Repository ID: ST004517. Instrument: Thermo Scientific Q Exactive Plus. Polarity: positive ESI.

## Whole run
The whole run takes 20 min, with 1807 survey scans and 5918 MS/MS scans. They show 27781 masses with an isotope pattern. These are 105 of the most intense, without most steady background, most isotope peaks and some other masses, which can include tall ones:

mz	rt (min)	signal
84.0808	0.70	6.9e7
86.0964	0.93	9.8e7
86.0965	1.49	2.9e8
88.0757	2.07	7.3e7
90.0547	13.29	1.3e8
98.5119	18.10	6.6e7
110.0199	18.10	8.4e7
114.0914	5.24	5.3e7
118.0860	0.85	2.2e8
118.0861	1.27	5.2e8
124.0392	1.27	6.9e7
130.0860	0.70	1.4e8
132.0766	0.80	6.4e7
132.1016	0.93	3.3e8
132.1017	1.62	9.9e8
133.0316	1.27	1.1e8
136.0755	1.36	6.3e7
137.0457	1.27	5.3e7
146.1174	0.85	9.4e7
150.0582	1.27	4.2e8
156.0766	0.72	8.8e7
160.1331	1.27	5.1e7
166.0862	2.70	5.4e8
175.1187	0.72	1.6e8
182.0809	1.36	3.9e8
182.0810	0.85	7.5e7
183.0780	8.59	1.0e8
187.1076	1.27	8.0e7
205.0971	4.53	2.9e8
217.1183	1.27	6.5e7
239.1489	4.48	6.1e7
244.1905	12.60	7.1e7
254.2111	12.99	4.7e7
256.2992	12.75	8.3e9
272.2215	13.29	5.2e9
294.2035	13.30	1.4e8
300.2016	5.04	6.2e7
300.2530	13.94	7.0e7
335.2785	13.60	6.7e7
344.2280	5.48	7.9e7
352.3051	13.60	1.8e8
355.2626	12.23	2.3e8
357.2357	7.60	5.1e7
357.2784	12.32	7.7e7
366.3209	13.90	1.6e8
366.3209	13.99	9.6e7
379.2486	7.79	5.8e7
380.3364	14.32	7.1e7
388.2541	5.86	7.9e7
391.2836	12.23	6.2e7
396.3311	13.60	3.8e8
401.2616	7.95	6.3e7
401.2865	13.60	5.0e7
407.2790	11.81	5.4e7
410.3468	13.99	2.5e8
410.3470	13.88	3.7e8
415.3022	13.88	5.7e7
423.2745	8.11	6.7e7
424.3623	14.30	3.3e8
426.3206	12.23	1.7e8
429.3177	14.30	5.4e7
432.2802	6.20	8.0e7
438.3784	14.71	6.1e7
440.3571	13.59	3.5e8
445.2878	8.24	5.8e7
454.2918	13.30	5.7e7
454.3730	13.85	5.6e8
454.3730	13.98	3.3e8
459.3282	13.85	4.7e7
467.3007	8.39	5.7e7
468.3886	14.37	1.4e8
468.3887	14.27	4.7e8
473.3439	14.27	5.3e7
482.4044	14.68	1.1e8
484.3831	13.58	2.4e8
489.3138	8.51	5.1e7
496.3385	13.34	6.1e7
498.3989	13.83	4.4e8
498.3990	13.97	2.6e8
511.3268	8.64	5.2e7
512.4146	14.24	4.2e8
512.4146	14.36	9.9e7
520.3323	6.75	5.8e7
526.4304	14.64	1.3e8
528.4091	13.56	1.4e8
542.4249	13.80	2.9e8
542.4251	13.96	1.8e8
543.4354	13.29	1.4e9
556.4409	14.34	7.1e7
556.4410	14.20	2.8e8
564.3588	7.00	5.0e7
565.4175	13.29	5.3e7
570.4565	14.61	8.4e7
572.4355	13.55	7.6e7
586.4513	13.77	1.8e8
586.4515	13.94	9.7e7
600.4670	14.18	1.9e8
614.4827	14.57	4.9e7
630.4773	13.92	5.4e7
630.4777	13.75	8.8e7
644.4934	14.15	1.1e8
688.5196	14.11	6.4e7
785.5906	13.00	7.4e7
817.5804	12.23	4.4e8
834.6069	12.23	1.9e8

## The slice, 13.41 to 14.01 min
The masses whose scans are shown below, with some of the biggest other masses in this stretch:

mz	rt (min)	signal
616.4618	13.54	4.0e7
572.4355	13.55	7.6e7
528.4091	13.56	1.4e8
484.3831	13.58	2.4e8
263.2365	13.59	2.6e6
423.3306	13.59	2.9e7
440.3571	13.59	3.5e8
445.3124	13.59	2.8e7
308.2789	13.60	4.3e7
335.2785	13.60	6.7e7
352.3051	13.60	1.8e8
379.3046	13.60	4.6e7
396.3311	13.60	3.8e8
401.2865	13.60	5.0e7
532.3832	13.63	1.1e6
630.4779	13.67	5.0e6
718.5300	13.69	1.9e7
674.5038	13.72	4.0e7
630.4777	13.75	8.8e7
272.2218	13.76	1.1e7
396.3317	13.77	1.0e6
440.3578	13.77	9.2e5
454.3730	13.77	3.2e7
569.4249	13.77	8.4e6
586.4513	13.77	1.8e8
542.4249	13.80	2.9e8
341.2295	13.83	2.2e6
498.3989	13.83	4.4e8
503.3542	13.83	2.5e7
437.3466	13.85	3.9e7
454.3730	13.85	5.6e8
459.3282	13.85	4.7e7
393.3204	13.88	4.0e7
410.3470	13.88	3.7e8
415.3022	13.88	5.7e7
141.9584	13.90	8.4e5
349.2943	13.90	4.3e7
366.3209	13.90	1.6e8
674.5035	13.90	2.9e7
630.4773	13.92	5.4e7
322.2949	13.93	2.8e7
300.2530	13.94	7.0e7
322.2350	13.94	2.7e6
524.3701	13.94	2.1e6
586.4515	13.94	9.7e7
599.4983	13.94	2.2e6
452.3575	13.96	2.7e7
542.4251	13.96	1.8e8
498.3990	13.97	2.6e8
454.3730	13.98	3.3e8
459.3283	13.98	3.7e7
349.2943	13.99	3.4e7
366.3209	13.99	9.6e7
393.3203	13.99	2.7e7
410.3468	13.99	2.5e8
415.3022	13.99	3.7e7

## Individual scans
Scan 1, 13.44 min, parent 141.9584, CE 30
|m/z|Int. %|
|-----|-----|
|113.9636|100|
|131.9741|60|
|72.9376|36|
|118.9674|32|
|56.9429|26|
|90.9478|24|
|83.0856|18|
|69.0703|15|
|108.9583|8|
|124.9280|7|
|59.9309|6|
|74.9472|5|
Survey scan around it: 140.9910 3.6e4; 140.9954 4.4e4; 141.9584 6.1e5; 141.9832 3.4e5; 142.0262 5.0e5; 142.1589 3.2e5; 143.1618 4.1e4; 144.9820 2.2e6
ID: Likely inorganic or metal-containing ion. The spectrum may be mixed.

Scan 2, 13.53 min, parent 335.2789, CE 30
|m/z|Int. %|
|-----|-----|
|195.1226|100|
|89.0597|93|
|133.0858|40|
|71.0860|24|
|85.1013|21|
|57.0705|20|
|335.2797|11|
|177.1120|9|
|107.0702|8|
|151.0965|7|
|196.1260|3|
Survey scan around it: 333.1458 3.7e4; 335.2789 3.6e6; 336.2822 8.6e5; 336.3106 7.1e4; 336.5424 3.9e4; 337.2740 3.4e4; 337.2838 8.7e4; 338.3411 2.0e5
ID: The ion is C18H39O5+.
Annotated peaks:
  57.0705: C4H9+
  71.0860: C5H11+
  85.1013: C6H13+
  107.0702: C4H11O3+
  151.0965: C6H15O4+ loss of C12H24O
  195.1226: C8H19O5+ loss of C10H20
  335.2797: precursor

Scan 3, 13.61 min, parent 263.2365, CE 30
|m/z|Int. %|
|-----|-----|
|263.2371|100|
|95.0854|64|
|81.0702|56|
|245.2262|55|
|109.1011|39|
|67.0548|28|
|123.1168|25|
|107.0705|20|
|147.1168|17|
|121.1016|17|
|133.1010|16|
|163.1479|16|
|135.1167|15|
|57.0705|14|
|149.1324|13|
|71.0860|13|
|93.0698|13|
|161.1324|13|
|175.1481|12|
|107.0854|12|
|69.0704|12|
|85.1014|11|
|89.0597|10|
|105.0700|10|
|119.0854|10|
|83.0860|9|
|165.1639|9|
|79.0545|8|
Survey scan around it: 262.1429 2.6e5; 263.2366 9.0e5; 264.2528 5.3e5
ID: The ion is C18H31O+.
Annotated peaks:
  57.0705: C4H9+
  67.0548: C5H7+ loss of C13H24O
  69.0704: C5H9+ loss of C13H22O
  71.0860: C5H11+ loss of C13H20O
  79.0545: C6H7+ loss of C12H24O
  81.0702: C6H9+ loss of C12H22O
  83.0860: C6H11+ loss of C12H20O
  85.1014: C6H13+ loss of C12H18O
  93.0698: C7H9+ loss of C11H22O
  95.0854: C7H11+ loss of C11H20O
  105.0700: C8H9+ loss of C10H22O
  107.0854: C8H11+ loss of C10H20O
  109.1011: C8H13+ loss of C10H18O
  119.0854: C9H11+ loss of C9H20O
  121.1016: C9H13+ loss of C9H18O
  123.1168: C9H15+ loss of C9H16O
  133.1010: C10H13+ loss of C8H18O
  135.1167: C10H15+ loss of C8H16O
  147.1168: C11H15+ loss of C7H16O
  149.1324: C11H17+ loss of C7H14O
  161.1324: C12H17+ loss of C6H14O
  163.1479: C12H19+ loss of C6H12O
  165.1639: C12H21+ loss of C6H10O
  175.1481: C13H19+ loss of C5H12O
  245.2262: C18H29+ loss of H2O
  263.2371: precursor

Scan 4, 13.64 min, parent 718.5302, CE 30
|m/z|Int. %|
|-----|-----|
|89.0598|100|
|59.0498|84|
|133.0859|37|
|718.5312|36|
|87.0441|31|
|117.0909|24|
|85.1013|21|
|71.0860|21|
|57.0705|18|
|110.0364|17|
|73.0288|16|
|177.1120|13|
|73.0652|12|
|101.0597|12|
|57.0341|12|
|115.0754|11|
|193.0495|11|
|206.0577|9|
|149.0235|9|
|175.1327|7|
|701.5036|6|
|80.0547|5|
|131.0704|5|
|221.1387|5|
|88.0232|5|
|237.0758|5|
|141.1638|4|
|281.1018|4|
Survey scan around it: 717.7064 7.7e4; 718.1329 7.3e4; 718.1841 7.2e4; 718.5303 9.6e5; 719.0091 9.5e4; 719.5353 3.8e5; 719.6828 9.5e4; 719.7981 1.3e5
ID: Tentative composition C35H76NO13+.
Annotated peaks:
  57.0341: C3H5O+
  57.0705: C4H9+
  59.0498: C3H7O+
  71.0860: C5H11+
  73.0288: C3H5O2+
  73.0652: C4H9O+
  85.1013: C6H13+
  87.0441: C4H7O2+
  89.0598: C4H9O2+
  101.0597: C5H9O2+
  110.0364: C6H6O2+•
  115.0754: C6H11O2+
  117.0909: C6H13O2+
  131.0704: C6H11O3+
  133.0859: C6H13O3+
  141.1638: C10H21+
  149.0235: C8H5O3+
  175.1327: C9H19O3+
  177.1120: C8H17O4+
  193.0495: C10H9O4+
  221.1387: C10H21O5+
  237.0758: C12H13O5+
  281.1018: C14H17O6+
  701.5036: C35H73O13+ loss of NH3
  718.5312: precursor

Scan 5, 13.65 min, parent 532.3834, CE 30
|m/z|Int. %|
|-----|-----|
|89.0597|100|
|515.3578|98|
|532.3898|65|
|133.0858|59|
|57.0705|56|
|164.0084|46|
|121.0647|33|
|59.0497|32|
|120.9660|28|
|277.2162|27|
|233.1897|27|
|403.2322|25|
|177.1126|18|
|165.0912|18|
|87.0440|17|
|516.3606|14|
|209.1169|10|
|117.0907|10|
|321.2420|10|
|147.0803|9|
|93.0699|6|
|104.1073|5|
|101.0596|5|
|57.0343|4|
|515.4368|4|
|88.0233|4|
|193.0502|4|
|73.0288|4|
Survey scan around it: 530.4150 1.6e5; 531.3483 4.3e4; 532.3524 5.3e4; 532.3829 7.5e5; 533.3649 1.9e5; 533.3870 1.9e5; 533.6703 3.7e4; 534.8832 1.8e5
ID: Tentative formulas, best first: C28H54NO8+ 0.86. Under C28H54NO8+: fragment formulas: 515.3578 C28H51O8+, 403.2322 C20H35O8+, 277.2162 C18H29O2+, 233.1897 C16H25O+, 209.1169 C12H17O3+, 193.0502 C10H9O4+, 165.0912 C10H13O2+, 147.0803 C10H11O+, 121.0647 C8H9O+, 117.0907 C6H13O2+, 101.0596 C5H9O2+, 93.0699 C7H9+, 87.0440 C4H7O2+, 59.0497 C3H7O+, 57.0705 C4H9+, 57.0343 C3H5O+. Mass differences fit NH3 to 515.3578.

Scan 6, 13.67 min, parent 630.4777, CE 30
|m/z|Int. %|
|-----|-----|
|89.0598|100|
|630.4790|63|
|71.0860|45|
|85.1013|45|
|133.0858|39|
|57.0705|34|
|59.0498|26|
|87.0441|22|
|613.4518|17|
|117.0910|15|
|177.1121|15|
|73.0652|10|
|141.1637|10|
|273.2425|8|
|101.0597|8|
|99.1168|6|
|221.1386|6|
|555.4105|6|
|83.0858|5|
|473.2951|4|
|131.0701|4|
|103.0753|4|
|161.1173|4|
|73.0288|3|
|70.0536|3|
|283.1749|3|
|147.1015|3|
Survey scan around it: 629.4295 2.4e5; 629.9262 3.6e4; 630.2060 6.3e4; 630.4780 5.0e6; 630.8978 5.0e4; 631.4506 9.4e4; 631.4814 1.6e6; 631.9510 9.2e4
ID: Tentatively CCCCCCCCCCCOCCOCCOCCOCCOCCOCCOCCOCCOCCOCCO or a related isomer (C31H64O11, [M+NH4]+).
Annotated peaks:
  57.0705: C4H9+
  59.0498: C3H7O+
  71.0860: C5H11+
  73.0652: C4H9O+
  83.0858: C6H11+
  85.1013: C6H13+
  87.0441: C4H7O2+
  89.0598: C4H9O2+
  99.1168: C7H15+
  101.0597: C5H9O2+
  117.0910: C6H13O2+
  131.0701: C6H11O3+
  133.0858: C6H13O3+
  141.1637: C10H21+
  177.1121: C8H17O4+
  221.1386: C10H21O5+
  273.2425: C16H33O3+
  473.2951: C21H45O11+ loss of C10H23N
  555.4105: C28H59O10+ loss of C3H9NO
  613.4518: C31H65O11+ loss of NH3
  630.4790: precursor

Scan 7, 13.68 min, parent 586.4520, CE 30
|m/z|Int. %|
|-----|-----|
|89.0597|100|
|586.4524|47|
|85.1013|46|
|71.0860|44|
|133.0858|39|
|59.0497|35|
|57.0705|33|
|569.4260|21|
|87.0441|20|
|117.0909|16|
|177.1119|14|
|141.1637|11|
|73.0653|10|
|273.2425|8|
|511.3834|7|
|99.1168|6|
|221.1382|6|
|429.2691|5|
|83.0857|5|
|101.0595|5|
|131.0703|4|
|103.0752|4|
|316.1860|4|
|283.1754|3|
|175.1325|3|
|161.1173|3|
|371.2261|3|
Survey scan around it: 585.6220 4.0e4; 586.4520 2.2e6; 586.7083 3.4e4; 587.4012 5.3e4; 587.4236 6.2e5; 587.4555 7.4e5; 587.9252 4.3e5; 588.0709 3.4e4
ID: Tentatively CCCCCCCCCCCOCCOCCOCCOCCOCCOCCOCCOCCOCCO or a related isomer (C29H60O10, [M+NH4]+).
Annotated peaks:
  57.0705: C4H9+
  59.0497: C3H7O+
  71.0860: C5H11+
  73.0653: C4H9O+
  83.0857: C6H11+
  85.1013: C6H13+
  87.0441: C4H7O2+
  89.0597: C4H9O2+
  99.1168: C7H15+
  101.0595: C5H9O2+
  117.0909: C6H13O2+
  131.0703: C6H11O3+
  133.0858: C6H13O3+
  141.1637: C10H21+
  177.1119: C8H17O4+
  221.1382: C10H21O5+
  273.2425: C16H33O3+
  429.2691: C19H41O10+ loss of C10H23N
  511.3834: C26H55O9+ loss of C3H9NO
  569.4260: C29H61O10+ loss of NH3
  586.4524: precursor

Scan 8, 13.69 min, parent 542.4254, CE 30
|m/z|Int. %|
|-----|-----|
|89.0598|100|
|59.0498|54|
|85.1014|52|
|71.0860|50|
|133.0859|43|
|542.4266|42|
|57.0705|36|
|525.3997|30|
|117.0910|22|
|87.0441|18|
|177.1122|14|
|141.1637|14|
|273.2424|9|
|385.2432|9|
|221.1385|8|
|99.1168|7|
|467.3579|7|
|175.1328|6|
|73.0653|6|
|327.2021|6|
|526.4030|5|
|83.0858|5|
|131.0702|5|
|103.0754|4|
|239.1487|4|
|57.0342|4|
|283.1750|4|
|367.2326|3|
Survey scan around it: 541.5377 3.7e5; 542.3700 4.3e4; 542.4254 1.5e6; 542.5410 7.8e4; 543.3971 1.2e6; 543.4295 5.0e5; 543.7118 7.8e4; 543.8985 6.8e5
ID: Tentatively CCCCCCCCCCOCC(C)OCCOCCOCCOCCOCCOCCOCCO or a related isomer (C27H56O9, [M+NH4]+).
Annotated peaks:
  57.0705: C4H9+
  59.0498: C3H7O+
  71.0860: C5H11+
  73.0653: C4H9O+
  83.0858: C6H11+
  85.1014: C6H13+
  87.0441: C4H7O2+
  89.0598: C4H9O2+
  99.1168: C7H15+
  103.0754: C5H11O2+
  117.0910: C6H13O2+
  131.0702: C6H11O3+
  133.0859: C6H13O3+
  141.1637: C10H21+
  175.1328: C9H19O3+
  177.1122: C8H17O4+
  221.1385: C10H21O5+
  239.1487: C10H23O6+
  273.2424: C16H33O3+
  327.2021: C14H31O8+
  385.2432: C17H37O9+ loss of C10H23N
  467.3579: C24H51O8+ loss of C3H9NO
  525.3997: C27H57O9+ loss of NH3
  542.4266: precursor
Structure candidates for C27H56O9 [M+NH4]+, most likely first:
  CCCCCCCCCCOCC(C)OCCOCCOCCOCCOCCOCCOCCO, p=0.39
  CCCCCCCCCCOCCCOCCOCCOCCOCCOCCOCCOCCO (in silico), p=0.04
  CCCCCCCCCCCOCCOCCOCCOCCOCCOCCOCCOCCO, p=0.03
  not listed, p=0.54

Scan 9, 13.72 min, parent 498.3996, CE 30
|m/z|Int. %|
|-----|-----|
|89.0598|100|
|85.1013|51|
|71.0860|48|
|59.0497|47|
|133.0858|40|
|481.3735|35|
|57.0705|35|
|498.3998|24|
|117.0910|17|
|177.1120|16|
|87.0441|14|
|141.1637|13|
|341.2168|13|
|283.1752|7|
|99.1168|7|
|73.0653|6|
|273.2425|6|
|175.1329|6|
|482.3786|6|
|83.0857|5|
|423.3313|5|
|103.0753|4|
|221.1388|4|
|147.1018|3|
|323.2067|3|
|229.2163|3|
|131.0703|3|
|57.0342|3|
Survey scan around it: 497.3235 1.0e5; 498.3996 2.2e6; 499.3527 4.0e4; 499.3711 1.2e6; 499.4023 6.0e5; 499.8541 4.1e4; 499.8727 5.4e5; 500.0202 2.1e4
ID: Tentatively CCCCCCCCCCCOCCOCCOCCOCCOCCOCCOCCO or a related isomer (C25H52O8, [M+NH4]+).
Annotated peaks:
  57.0705: C4H9+
  59.0497: C3H7O+
  71.0860: C5H11+
  73.0653: C4H9O+
  83.0857: C6H11+
  85.1013: C6H13+
  87.0441: C4H7O2+
  89.0598: C4H9O2+
  99.1168: C7H15+
  103.0753: C5H11O2+
  117.0910: C6H13O2+
  133.0858: C6H13O3+
  141.1637: C10H21+
  175.1329: C9H19O3+
  177.1120: C8H17O4+
  273.2425: C16H33O3+
  283.1752: C12H27O7+
  341.2168: C15H33O8+ loss of C10H23N
  423.3313: C22H47O7+ loss of C3H9NO
  481.3735: C25H53O8+ loss of NH3
  498.3998: precursor

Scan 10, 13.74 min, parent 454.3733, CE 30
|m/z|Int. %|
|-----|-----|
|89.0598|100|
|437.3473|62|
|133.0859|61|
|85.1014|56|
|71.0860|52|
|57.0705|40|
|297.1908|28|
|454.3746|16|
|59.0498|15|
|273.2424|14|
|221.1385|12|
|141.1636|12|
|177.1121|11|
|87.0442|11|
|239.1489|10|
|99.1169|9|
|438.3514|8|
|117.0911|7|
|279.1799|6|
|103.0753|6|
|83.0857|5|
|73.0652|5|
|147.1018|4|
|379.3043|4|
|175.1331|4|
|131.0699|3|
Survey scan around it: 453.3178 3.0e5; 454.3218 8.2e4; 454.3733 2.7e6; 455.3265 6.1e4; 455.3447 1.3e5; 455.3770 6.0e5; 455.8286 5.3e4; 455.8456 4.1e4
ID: C23H52NO7+; most likely C23H48O7 as [M+NH4]+. No structure assigned.
Annotated peaks:
  57.0705: C4H9+
  59.0498: C3H7O+
  71.0860: C5H11+
  73.0652: C4H9O+
  83.0857: C6H11+
  85.1014: C6H13+
  87.0442: C4H7O2+
  89.0598: C4H9O2+
  99.1169: C7H15+
  103.0753: C5H11O2+
  117.0911: C6H13O2+
  133.0859: C6H13O3+
  141.1636: C10H21+
  147.1018: C7H15O3+
  177.1121: C8H17O4+
  221.1385: C10H21O5+
  239.1489: C10H23O6+
  297.1908: C13H29O7+ loss of C10H23N
  379.3043: C20H43O6+ loss of C3H9NO
  437.3473: C23H49O7+ loss of NH3
  454.3746: precursor
Structure candidates for C23H48O7 [M+NH4]+, most likely first:
  CCCCCCCCCCOCC(C)OCCOCCOCCOCCOCCO (in silico), p=0.17
  not listed, p=0.83

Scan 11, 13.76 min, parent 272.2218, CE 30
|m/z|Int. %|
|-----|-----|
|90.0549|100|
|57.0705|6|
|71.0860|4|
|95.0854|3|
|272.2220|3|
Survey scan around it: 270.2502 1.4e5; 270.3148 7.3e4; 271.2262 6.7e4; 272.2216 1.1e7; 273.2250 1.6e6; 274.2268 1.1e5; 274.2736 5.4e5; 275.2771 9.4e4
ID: [M+H]+ of C15H29NO3; probably 2-(dodecanoylamino)propanoic acid, CCCCCCCCCCCC(=O)NC(C)C(=O)O or a near isomer. Likely class: Carboxylic acids and derivatives.
Annotated peaks:
  57.0705: C4H9+
  90.0549: C3H8NO2+ loss of C12H22O
  272.2220: precursor
Structure candidates for C15H29NO3 [M+H]+, most likely first:
  2-(dodecanoylamino)propanoic acid, CCCCCCCCCCCC(=O)NC(C)C(=O)O, p=0.30
  N-Dodecanoyl-N-methylglycine, CCCCCCCCCCCC(=O)N(C)CC(=O)O, p=0.17
  not listed, p=0.53

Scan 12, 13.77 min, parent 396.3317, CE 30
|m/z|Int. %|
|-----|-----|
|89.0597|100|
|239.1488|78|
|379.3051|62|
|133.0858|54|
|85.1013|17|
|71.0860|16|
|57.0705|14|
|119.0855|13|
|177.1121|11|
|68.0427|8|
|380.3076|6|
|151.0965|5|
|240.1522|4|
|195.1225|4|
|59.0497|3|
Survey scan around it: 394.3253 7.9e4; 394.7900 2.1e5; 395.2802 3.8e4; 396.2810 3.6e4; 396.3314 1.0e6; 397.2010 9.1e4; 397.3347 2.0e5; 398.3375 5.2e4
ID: Tentatively 2-[2-[2-[2-(2-decoxyethoxy)ethoxy]ethoxy]ethoxy]ethanol, CCCCCCCCCCOCCOCCOCCOCCOCCO or a related isomer (C20H42O6, [M+NH4]+).
Annotated peaks:
  57.0705: C4H9+
  71.0860: C5H11+
  85.1013: C6H13+
  89.0597: C4H9O2+
  119.0855: C9H11+
  133.0858: C6H13O3+
  151.0965: C6H15O4+
  177.1121: C8H17O4+
  239.1488: C10H23O6+ loss of C10H23N
  379.3051: C20H43O6+ loss of NH3

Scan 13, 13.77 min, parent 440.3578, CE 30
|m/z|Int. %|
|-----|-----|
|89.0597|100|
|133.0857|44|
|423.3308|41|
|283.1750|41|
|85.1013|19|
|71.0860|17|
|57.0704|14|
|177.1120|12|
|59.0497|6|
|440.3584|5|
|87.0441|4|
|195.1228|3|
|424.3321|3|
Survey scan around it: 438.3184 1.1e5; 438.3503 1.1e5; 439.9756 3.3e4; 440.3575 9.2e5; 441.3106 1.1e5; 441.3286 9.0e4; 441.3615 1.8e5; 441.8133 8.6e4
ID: C22H50NO7+; most likely C22H46O7 as [M+NH4]+. No structure assigned.
Annotated peaks:
  57.0704: C4H9+
  59.0497: C3H7O+
  71.0860: C5H11+
  85.1013: C6H13+
  89.0597: C4H9O2+
  133.0857: C6H13O3+
  177.1120: C8H17O4+
  283.1750: C12H27O7+ loss of C10H23N
  423.3308: C22H47O7+ loss of NH3
  440.3584: precursor
Structure candidates for C22H46O7 [M+NH4]+, most likely first:
  CCCCCCCCCCOCCOCCOCCOCCOCCOCCO, p=0.45
  CC(C)CCCCCCCOCCOCCOCCOCCOCCOCCO, p=0.06
  not listed, p=0.49

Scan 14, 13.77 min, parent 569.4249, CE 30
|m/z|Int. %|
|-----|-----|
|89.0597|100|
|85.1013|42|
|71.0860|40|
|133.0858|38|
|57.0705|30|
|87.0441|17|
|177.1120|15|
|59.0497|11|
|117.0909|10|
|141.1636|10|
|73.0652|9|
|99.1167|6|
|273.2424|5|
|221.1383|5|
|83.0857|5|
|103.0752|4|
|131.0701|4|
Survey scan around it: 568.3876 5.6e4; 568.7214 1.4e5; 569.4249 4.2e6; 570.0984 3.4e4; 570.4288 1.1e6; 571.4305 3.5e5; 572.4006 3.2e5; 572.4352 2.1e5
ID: Comes out with scan 7, and together they fit one molecule, C29H60O10, as [M+NH4]+ there and [M+H]+ here. Tentatively CCCCCCCCCCCOCCOCCOCCOCCOCCOCCOCCOCCOCCO or a related isomer (C29H60O10, [M+H]+).
Annotated peaks:
  57.0705: C4H9+
  59.0497: C3H7O+
  71.0860: C5H11+
  73.0652: C4H9O+
  83.0857: C6H11+
  85.1013: C6H13+
  87.0441: C4H7O2+
  89.0597: C4H9O2+
  99.1167: C7H15+
  117.0909: C6H13O2+
  133.0858: C6H13O3+
  141.1636: C10H21+
  177.1120: C8H17O4+
  221.1383: C10H21O5+
  273.2424: C16H33O3+

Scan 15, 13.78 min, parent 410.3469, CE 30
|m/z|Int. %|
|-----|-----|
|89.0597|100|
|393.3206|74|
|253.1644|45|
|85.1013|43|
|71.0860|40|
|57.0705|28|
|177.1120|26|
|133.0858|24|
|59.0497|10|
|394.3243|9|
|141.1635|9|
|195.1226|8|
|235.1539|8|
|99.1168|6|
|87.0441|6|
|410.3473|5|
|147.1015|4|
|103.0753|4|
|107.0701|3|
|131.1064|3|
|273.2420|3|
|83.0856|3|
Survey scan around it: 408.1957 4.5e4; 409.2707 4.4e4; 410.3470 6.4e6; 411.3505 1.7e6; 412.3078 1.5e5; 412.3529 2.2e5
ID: C21H48NO6+; most likely C21H44O6 as [M+NH4]+. No structure assigned.
Annotated peaks:
  57.0705: C4H9+
  59.0497: C3H7O+
  71.0860: C5H11+
  85.1013: C6H13+
  87.0441: C4H7O2+
  99.1168: C7H15+
  103.0753: C5H11O2+
  141.1635: C10H21+
  147.1015: C7H15O3+
  195.1226: C8H19O5+
  253.1644: C11H25O6+ loss of C10H23N
  393.3206: C21H45O6+ loss of NH3
  410.3473: precursor
Structure candidates for C21H44O6 [M+NH4]+, most likely first:
  CCCCCCCCCCOCCCOCCOCCOCCOCCO (in silico), p=0.06
  CCCCCCCCCCOCC(C)OCCOCCOCCOCCO (in silico), p=0.05
  not listed, p=0.89

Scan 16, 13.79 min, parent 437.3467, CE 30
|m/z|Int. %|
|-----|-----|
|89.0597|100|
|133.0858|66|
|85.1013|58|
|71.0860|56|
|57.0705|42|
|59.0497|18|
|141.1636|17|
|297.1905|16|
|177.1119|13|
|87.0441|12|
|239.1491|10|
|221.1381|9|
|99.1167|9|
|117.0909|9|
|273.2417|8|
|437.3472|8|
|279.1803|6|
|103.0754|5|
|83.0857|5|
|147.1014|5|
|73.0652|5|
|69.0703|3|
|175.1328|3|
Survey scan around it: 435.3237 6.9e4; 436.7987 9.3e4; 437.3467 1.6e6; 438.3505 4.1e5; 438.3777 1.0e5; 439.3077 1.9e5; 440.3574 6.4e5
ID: The ion is C23H49O7+.
Annotated peaks:
  57.0705: C4H9+
  59.0497: C3H7O+
  71.0860: C5H11+
  73.0652: C4H9O+
  83.0857: C6H11+
  85.1013: C6H13+
  87.0441: C4H7O2+
  89.0597: C4H9O2+
  99.1167: C7H15+
  103.0754: C5H11O2+
  117.0909: C6H13O2+
  133.0858: C6H13O3+
  141.1636: C10H21+
  147.1014: C7H15O3+
  177.1119: C8H17O4+
  221.1381: C10H21O5+
  239.1491: C10H23O6+ loss of C13H26O
  273.2417: C16H33O3+ loss of C7H16O4
  279.1803: C13H27O6+ loss of C10H22O
  297.1905: C13H29O7+ loss of C10H20
  437.3472: precursor

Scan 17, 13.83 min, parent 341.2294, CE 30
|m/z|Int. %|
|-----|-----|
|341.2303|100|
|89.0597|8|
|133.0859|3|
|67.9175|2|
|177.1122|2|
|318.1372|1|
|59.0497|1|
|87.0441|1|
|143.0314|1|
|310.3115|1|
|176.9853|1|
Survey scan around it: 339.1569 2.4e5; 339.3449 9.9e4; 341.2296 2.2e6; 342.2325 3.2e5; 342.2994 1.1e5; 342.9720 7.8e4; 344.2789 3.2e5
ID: C17H34NaO5+; most likely C17H34O5 as [M+Na]+. No structure assigned. Another ion of the same compound would help confirm this.
Annotated peaks:
  59.0497: C3H7O+
  87.0441: C4H7O2+
  143.0314: C4H8NaO4+ loss of C13H26O
  341.2303: precursor

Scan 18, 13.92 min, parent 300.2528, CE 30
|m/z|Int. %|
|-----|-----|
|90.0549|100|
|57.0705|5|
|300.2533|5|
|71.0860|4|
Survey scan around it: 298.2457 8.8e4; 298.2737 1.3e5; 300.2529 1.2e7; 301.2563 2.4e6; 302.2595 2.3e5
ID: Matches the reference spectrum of Ala-C14:0. Formula C17H33NO3, ion [M+H]+, structure CCCCCCCCCCCCCC(=O)NC(C)C(=O)O. Chain, branch and double-bond positions are not determined.
Annotated peaks:
  57.0705: C4H9+
  71.0860: C5H11+
  90.0549: C3H8NO2+
  300.2533: precursor

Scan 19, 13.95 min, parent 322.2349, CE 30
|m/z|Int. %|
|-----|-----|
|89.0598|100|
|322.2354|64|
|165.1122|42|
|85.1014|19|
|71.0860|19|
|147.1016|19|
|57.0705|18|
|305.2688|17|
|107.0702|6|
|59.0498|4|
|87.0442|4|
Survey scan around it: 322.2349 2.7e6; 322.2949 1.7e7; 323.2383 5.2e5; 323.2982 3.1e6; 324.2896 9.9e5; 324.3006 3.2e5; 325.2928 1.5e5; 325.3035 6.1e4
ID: Elutes with scan 18, and together they fit one molecule, C17H33NO3, as [M+H]+ there and [M+Na]+ here. Tentatively Ala-C14:0, CCCCCCCCCCCCCC(=O)NC(C)C(=O)O or a related isomer (C17H33NO3, [M+Na]+). Another ion of the same compound would help confirm this. The spectrum may be mixed.
Annotated peaks:
  57.0705: C4H9+
  71.0860: C5H11+
  85.1014: C6H13+
  107.0702: C4H11O3+
  147.1016: C7H15O3+ loss of C10H18NNa
  322.2354: precursor

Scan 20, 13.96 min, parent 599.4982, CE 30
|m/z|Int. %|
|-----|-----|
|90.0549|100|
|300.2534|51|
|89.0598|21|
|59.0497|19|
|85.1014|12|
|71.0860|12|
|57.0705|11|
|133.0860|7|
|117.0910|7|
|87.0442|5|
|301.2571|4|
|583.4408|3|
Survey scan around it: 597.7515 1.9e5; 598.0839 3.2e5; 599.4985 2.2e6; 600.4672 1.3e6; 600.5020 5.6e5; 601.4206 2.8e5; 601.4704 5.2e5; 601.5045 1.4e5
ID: Appears at about the same time as scan 18, and together they fit one molecule, C17H33NO3, as [M+H]+ there and [2M+H]+ here. So this ion is probably C34H67N2O6+.
Annotated peaks:
  57.0705: C4H9+
  59.0497: C3H7O+
  71.0860: C5H11+
  85.1014: C6H13+
  87.0442: C4H7O2+
  90.0549: C3H8NO2+
  117.0910: C6H13O2+
  300.2534: C17H34NO3+

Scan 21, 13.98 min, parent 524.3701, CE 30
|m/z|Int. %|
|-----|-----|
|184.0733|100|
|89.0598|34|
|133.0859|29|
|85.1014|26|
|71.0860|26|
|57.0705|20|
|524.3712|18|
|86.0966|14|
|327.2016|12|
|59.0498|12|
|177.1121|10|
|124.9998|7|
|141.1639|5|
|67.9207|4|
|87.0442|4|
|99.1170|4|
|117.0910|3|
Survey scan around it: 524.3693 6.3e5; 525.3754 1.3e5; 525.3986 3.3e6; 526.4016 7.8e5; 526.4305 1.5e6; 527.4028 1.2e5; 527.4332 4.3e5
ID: The ion is C26H55NO7P+.
Annotated peaks:
  57.0705: C4H9+
  59.0498: C3H7O+
  71.0860: C5H11+
  85.1014: C6H13+
  86.0966: C5H12N+
  124.9998: C2H6O4P+
  141.1639: C10H21+
  184.0733: C5H15NO4P+
  524.3712: precursor

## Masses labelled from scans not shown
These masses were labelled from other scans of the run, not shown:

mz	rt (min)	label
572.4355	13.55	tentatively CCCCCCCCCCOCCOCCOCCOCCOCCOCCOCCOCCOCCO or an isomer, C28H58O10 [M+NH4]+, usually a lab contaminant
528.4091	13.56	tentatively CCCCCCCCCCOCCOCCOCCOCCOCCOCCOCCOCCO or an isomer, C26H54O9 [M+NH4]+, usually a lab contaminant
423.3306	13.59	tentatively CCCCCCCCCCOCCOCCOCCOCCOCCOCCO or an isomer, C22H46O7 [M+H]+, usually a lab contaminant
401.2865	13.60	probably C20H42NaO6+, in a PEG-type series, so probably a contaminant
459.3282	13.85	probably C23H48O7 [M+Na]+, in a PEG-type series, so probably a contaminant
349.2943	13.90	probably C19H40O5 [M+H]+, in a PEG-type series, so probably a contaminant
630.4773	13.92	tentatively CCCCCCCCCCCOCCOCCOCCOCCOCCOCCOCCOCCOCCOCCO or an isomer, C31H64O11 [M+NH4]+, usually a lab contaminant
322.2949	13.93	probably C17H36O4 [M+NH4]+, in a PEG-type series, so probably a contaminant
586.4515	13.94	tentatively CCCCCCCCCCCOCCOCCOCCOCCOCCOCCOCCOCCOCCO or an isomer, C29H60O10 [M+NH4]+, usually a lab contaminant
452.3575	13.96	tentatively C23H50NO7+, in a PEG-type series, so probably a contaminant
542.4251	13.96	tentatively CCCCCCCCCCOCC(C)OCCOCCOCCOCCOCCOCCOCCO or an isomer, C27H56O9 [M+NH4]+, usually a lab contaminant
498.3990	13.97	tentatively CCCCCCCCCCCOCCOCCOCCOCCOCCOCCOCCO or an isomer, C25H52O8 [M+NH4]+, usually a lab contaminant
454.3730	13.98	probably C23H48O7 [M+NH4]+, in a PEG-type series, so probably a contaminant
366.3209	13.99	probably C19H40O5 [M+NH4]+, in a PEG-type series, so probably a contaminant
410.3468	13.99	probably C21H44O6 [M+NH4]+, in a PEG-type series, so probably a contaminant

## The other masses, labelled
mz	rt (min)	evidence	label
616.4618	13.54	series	likely an ethoxylated polymer, one of a series 44.026 Da apart in neutral mass
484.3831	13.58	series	likely an ethoxylated polymer, one of a series 44.026 Da apart in neutral mass
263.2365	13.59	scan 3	C18H31O+
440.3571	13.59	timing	probably [M+NH4]+ of the molecule that gives 423.3306 (tentatively CCCCCCCCCCOCCOCCOCCOCCOCCOCCO or an isomer), usually a lab contaminant
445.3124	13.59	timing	probably [M+Na]+ of the molecule that gives 423.3306 (tentatively CCCCCCCCCCOCCOCCOCCOCCOCCOCCO or an isomer), usually a lab contaminant
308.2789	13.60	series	likely an ethoxylated polymer, one of a series 44.026 Da apart in neutral mass
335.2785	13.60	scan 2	C18H39O5+, in a PEG-type series, so probably a contaminant
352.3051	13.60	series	likely an ethoxylated polymer, one of a series 44.026 Da apart in neutral mass
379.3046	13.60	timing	probably [M+H]+ of the molecule that gives 401.2865 (C20H42O6), in a PEG-type series, so probably a contaminant
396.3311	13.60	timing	probably [M+NH4]+ of the molecule that gives 401.2865 (C20H42O6), in a PEG-type series, so probably a contaminant
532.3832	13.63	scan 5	unknown
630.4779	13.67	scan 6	tentatively CCCCCCCCCCCOCCOCCOCCOCCOCCOCCOCCOCCOCCOCCO or an isomer, C31H64O11 [M+NH4]+, usually a lab contaminant
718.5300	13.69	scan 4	tentatively C35H76NO13+, in a PEG-type series, so probably a contaminant
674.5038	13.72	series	likely an ethoxylated polymer, one of a series 44.026 Da apart in neutral mass
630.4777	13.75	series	likely an ethoxylated polymer, one of a series 44.026 Da apart in neutral mass
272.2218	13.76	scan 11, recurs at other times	likely 2-(dodecanoylamino)propanoic acid or an isomer, C15H29NO3 [M+H]+ (perhaps background, or a peak's tail)
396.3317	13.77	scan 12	tentatively 2-[2-[2-[2-(2-decoxyethoxy)ethoxy]ethoxy]ethoxy]ethanol or an isomer, C20H42O6 [M+NH4]+, usually a lab contaminant
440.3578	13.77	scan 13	probably C22H46O7 [M+NH4]+
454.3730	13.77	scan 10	probably C23H48O7 [M+NH4]+
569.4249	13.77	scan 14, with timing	probably [M+H]+ of the molecule that gives 586.4513 (tentatively CCCCCCCCCCCOCCOCCOCCOCCOCCOCCOCCOCCOCCO or an isomer), usually a lab contaminant
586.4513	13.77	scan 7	tentatively CCCCCCCCCCCOCCOCCOCCOCCOCCOCCOCCOCCOCCO or an isomer, C29H60O10 [M+NH4]+, usually a lab contaminant
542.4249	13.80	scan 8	tentatively CCCCCCCCCCOCC(C)OCCOCCOCCOCCOCCOCCOCCO or an isomer, C27H56O9 [M+NH4]+, usually a lab contaminant
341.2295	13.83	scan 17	probably C17H34O5 [M+Na]+
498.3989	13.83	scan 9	tentatively CCCCCCCCCCCOCCOCCOCCOCCOCCOCCOCCO or an isomer, C25H52O8 [M+NH4]+, usually a lab contaminant
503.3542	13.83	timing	probably [M+Na]+ of the molecule that gives 498.3989 (tentatively CCCCCCCCCCCOCCOCCOCCOCCOCCOCCOCCO or an isomer), usually a lab contaminant
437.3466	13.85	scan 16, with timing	probably [M+H]+ of the molecule that gives 459.3282 (C23H48O7), in a PEG-type series, so probably a contaminant
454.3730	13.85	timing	probably [M+NH4]+ of the molecule that gives 459.3282 (C23H48O7), in a PEG-type series, so probably a contaminant
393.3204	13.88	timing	probably [M+H]+ of the molecule that gives 410.3470 (C21H44O6), in a PEG-type series, so probably a contaminant
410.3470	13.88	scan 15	probably C21H44O6 [M+NH4]+, in a PEG-type series, so probably a contaminant
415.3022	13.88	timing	probably [M+Na]+ of the molecule that gives 410.3470 (C21H44O6), in a PEG-type series, so probably a contaminant
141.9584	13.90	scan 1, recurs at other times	probably an inorganic or metal-containing ion (perhaps background, or a peak's tail)
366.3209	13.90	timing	probably [M+NH4]+ of the molecule that gives 349.2943 (C19H40O5), in a PEG-type series, so probably a contaminant
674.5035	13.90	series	likely an ethoxylated polymer, one of a series 44.026 Da apart in neutral mass
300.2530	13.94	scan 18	putatively Ala-C14:0 or an isomer, C17H33NO3 [M+H]+
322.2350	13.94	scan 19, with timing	probably [M+Na]+ of the molecule that gives 300.2530 (putatively Ala-C14:0 or an isomer)
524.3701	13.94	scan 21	C26H55NO7P+
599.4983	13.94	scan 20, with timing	probably [2M+H]+ of the molecule that gives 300.2530 (putatively Ala-C14:0 or an isomer)
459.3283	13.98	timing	probably [M+Na]+ of the molecule that gives 454.3730 (C23H48O7), in a PEG-type series, so probably a contaminant
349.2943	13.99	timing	probably [M+H]+ of the molecule that gives 366.3209 (C19H40O5), in a PEG-type series, so probably a contaminant
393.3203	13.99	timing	probably [M+H]+ of the molecule that gives 410.3468 (C21H44O6), in a PEG-type series, so probably a contaminant
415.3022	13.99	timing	probably [M+Na]+ of the molecule that gives 410.3468 (C21H44O6), in a PEG-type series, so probably a contaminant

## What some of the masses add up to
- At 13.59 min, 3 masses probably come from one molecule, tentatively CCCCCCCCCCOCCOCCOCCOCCOCCOCCO or an isomer (C22H46O7), usually a lab contaminant: 423.3306 [M+H]+, 445.3124 [M+Na]+ and 440.3571 [M+NH4]+.
- At 13.60 min, 3 masses probably come from one molecule, C20H42O6, in a PEG-type series, so probably a contaminant: 401.2865 [M+Na]+, 379.3046 [M+H]+ and 396.3311 [M+NH4]+.
- At 13.77 min, 2 masses probably come from one molecule, tentatively CCCCCCCCCCCOCCOCCOCCOCCOCCOCCOCCOCCOCCO or an isomer (C29H60O10), usually a lab contaminant: 586.4513 [M+NH4]+ and 569.4249 [M+H]+.
- At 13.83 min, 2 masses probably come from one molecule, tentatively CCCCCCCCCCCOCCOCCOCCOCCOCCOCCOCCO or an isomer (C25H52O8), usually a lab contaminant: 498.3989 [M+NH4]+ and 503.3542 [M+Na]+.
- At 13.85 min, 3 masses probably come from one molecule, C23H48O7, in a PEG-type series, so probably a contaminant: 459.3282 [M+Na]+, 437.3466 [M+H]+ and 454.3730 [M+NH4]+.
- At 13.88 min, 3 masses probably come from one molecule, C21H44O6, in a PEG-type series, so probably a contaminant: 410.3470 [M+NH4]+, 393.3204 [M+H]+ and 415.3022 [M+Na]+.
- At 13.90 min, 2 masses probably come from one molecule, C19H40O5, in a PEG-type series, so probably a contaminant: 349.2943 [M+H]+ and 366.3209 [M+NH4]+.
- At 13.94 min, 3 masses probably come from one molecule, putatively Ala-C14:0 or an isomer (C17H33NO3): 300.2530 [M+H]+, 322.2350 [M+Na]+ and 599.4983 [2M+H]+.
- At 13.98 min, 2 masses probably come from one molecule, C23H48O7, in a PEG-type series, so probably a contaminant: 454.3730 [M+NH4]+ and 459.3283 [M+Na]+.
- At 13.99 min, 3 masses probably come from one molecule, C21H44O6, in a PEG-type series, so probably a contaminant: 410.3468 [M+NH4]+, 393.3203 [M+H]+ and 415.3022 [M+Na]+.
- At 13.99 min, 2 masses probably come from one molecule, C19H40O5, in a PEG-type series, so probably a contaminant: 366.3209 [M+NH4]+ and 349.2943 [M+H]+.